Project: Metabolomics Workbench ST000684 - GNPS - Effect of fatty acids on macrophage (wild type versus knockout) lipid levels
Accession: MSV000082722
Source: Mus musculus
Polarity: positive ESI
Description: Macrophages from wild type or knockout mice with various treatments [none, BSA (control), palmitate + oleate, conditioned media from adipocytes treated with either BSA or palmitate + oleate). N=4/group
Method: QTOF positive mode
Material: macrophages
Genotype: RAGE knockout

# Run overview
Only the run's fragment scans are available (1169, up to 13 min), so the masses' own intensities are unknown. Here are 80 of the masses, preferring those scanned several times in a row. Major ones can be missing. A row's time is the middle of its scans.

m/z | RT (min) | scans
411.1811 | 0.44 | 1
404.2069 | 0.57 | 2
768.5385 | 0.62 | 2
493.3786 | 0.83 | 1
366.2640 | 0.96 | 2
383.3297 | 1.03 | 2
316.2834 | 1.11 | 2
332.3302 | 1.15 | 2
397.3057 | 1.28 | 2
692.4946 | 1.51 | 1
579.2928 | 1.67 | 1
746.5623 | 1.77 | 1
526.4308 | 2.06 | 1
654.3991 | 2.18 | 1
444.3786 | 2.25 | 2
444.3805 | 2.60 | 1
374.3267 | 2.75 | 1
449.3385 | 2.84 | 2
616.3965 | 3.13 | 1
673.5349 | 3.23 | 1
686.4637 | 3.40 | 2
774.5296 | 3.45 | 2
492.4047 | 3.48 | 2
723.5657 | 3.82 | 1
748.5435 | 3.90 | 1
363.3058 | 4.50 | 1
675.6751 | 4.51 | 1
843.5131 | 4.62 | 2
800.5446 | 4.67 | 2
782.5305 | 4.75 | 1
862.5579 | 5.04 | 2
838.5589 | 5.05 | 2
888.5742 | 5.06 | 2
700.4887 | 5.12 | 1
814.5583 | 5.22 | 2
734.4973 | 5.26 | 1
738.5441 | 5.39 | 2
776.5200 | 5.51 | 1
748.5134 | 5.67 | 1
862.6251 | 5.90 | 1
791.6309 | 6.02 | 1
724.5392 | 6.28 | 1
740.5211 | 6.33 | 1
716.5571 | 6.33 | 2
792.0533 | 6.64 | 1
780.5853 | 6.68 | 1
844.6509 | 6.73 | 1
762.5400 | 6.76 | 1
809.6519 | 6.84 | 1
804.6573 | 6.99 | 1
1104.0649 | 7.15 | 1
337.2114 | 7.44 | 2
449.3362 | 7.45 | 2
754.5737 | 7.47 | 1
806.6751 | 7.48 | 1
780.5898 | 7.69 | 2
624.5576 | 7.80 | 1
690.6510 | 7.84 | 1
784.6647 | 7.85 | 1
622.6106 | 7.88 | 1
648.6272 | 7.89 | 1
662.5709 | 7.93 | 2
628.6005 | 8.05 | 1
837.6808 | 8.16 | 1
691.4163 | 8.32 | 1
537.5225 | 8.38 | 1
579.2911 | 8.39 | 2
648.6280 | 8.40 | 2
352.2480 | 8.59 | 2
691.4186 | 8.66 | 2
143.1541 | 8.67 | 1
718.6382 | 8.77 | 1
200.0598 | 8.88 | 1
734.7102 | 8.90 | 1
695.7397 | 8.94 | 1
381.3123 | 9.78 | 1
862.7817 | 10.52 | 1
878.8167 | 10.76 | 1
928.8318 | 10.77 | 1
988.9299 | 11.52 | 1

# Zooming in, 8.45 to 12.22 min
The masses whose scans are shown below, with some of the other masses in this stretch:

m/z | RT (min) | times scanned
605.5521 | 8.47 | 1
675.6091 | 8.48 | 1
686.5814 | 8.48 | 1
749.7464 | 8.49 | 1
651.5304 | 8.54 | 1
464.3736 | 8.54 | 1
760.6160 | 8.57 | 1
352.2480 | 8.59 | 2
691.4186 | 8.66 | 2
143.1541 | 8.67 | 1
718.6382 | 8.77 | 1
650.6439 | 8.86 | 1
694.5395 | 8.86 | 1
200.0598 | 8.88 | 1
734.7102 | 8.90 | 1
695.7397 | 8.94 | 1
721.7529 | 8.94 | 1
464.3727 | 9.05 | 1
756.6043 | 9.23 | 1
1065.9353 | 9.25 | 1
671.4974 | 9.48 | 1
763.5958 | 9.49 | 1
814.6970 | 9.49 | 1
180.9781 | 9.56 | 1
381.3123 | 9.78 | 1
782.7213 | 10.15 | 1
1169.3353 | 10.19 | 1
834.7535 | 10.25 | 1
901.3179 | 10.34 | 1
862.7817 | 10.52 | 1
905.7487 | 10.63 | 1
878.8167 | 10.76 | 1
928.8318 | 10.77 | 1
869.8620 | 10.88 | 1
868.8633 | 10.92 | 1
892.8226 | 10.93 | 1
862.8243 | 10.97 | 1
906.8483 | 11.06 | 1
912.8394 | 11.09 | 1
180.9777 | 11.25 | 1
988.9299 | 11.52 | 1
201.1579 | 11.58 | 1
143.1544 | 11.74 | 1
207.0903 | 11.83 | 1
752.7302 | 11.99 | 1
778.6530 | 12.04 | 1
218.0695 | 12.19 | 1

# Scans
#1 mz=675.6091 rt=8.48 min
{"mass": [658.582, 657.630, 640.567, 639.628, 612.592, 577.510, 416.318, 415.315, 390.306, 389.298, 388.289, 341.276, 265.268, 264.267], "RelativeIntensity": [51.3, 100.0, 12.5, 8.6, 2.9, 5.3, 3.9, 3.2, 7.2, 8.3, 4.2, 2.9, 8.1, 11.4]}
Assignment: Tentative composition C43H80NO4+. The selected precursor is its M+1 isotope peak.

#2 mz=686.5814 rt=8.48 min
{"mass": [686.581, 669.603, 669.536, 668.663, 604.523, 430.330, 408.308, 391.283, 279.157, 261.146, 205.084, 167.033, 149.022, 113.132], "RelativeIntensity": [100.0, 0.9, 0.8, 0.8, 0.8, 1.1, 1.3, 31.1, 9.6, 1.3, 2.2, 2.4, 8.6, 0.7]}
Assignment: Tentative formulas, best first: C42H76N3O4+ 0.09. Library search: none.

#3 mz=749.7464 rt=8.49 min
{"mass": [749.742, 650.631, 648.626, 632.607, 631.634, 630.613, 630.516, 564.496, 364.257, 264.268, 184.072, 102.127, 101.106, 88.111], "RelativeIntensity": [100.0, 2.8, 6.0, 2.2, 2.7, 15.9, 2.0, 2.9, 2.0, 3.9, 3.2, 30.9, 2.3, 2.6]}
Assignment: Fragments with one fitting formula: 102.127 C6H16N+, 101.106 C5H13N2+, 88.111 C5H14N+. No formula scored well. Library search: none.

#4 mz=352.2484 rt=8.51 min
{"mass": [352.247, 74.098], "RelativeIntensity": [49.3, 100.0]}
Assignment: Ion formula C20H34NO4+; adduct and structure open. A better scan would help confirm this.

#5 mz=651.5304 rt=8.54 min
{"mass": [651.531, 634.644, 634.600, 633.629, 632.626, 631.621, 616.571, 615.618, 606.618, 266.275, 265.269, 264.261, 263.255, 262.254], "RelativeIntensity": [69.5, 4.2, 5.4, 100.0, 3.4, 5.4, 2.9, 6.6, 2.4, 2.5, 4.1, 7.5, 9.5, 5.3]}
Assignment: Tentative composition C41H72NaO4+. This ion alone may not settle the call.

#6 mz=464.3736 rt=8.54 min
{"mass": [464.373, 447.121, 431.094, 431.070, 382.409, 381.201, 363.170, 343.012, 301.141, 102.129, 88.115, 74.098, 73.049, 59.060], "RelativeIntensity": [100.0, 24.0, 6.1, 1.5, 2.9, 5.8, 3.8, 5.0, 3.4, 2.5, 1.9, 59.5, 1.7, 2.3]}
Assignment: Tentative composition C28H50NO4+. A better scan would help confirm this.

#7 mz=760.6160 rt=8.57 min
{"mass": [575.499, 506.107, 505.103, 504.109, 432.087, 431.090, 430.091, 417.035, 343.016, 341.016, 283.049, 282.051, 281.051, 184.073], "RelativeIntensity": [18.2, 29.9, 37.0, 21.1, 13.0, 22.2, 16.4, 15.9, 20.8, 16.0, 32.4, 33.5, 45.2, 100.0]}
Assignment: Level 3: PC O-35:1 | C43H86NO7P | [M+H]+.
Peak assignments: 184.073: C5H15NO4P+

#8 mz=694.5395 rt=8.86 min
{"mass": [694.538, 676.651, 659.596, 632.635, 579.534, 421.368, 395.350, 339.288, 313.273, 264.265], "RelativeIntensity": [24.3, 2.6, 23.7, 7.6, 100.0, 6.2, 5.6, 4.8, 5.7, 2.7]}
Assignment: Ion formula C37H77NO8P+; adduct and structure open.

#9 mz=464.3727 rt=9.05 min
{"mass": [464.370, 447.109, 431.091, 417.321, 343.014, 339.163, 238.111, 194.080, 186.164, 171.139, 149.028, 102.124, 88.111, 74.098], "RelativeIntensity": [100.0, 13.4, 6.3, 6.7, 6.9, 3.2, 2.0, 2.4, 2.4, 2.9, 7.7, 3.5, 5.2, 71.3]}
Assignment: Tentative composition C28H50NO4+. A better scan would help confirm this.

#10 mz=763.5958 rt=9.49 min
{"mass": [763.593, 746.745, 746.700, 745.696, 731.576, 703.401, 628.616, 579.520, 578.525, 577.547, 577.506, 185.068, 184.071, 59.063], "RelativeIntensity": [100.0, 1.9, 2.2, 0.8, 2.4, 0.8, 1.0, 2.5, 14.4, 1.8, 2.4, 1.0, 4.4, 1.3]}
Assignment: Tentatively the lipid PC 33:1 (C41H80NO8P, [M+NH4]+).
Peak assignments: 185.068: C4H14N2O4P+; 579.520: C32H72N2O4P+; 763.593: precursor

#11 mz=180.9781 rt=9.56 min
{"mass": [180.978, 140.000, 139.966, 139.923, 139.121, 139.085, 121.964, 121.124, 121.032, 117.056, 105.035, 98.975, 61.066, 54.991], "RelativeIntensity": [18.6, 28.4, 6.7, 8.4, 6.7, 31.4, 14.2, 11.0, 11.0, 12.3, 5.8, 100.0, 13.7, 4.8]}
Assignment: Reads as inorganic or metal-containing ion. A better scan would help confirm this.

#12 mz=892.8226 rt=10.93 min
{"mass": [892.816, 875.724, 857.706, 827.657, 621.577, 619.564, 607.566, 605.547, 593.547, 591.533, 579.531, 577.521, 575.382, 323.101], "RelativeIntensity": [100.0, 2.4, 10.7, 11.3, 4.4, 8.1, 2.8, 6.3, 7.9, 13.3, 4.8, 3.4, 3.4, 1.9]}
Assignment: Tentative composition C56H108NO6+.

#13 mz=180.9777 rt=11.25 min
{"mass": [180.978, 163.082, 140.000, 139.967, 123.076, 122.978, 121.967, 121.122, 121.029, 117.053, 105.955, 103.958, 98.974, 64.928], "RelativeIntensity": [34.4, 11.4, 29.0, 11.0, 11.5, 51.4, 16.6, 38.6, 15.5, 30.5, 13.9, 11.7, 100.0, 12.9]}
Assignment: Reads as inorganic or metal-containing ion. A better scan would help confirm this.

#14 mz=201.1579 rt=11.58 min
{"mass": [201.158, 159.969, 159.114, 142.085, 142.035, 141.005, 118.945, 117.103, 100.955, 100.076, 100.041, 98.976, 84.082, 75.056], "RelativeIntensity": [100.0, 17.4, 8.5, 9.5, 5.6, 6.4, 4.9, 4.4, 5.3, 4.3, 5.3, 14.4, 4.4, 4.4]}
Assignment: Mass differences fit C3H9N to 142.085. No formula scored well. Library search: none.

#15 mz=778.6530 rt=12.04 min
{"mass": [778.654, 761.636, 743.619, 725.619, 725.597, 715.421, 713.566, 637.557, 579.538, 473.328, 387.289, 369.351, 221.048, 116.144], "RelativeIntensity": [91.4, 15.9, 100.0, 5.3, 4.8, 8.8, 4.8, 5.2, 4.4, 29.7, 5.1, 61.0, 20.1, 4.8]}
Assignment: Tentative composition C47H88NO7+.
Peak assignments: 369.351: C27H45+; 387.289: C25H39O3+; 743.619: C47H83O6+; 778.654: precursor

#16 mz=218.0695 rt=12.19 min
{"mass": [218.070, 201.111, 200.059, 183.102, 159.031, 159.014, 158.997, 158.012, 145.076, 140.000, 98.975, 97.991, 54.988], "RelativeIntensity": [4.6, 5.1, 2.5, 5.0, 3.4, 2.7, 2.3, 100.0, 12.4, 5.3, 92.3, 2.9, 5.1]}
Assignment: Probably not a sample metabolite as such: calcium adduct ion, CaC7H16NO4+.

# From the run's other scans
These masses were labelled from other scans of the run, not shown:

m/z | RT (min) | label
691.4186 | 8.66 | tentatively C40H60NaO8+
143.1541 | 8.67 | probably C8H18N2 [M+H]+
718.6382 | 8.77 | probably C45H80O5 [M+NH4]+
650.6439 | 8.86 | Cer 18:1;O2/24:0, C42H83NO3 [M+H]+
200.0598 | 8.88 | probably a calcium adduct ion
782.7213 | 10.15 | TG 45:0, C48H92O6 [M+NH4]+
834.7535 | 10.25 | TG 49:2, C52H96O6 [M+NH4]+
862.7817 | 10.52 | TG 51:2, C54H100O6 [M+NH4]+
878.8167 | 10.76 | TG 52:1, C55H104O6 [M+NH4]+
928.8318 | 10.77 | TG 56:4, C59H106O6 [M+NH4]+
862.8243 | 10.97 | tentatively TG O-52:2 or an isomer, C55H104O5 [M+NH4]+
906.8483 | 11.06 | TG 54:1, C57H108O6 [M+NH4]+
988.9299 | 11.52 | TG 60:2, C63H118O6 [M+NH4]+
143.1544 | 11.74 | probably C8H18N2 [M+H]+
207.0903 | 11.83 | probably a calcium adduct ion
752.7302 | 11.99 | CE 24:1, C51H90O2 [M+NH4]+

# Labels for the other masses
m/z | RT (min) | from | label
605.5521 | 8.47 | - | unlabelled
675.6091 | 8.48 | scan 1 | perhaps an isotope peak of C43H80NO4+
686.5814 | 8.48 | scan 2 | unlabelled
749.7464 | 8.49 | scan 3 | unlabelled
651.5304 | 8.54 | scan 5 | tentatively C41H72NaO4+
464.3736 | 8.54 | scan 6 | tentatively C28H50NO4+
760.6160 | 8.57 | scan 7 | PC O-35:1, C43H86NO7P [M+H]+
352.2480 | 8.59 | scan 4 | probably C20H34NO4+
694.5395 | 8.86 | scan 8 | probably C37H77NO8P+
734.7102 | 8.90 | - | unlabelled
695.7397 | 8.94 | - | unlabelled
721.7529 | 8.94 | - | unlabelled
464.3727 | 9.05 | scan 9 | tentatively C28H50NO4+
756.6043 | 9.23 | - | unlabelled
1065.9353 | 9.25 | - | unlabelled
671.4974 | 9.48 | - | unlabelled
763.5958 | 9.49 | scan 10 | tentatively PC 33:1, C41H80NO8P [M+NH4]+
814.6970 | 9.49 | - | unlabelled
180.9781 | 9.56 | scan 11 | probably an inorganic or metal-containing ion
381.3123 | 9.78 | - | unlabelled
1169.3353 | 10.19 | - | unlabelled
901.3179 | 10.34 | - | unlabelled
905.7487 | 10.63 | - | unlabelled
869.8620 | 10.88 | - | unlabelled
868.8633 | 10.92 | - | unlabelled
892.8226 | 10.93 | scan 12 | perhaps an isotope peak of C56H108NO6+
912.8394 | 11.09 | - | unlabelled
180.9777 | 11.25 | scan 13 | probably an inorganic or metal-containing ion
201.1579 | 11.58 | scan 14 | unlabelled
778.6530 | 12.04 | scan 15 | tentatively C47H88NO7+
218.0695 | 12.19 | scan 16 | probably a calcium adduct ion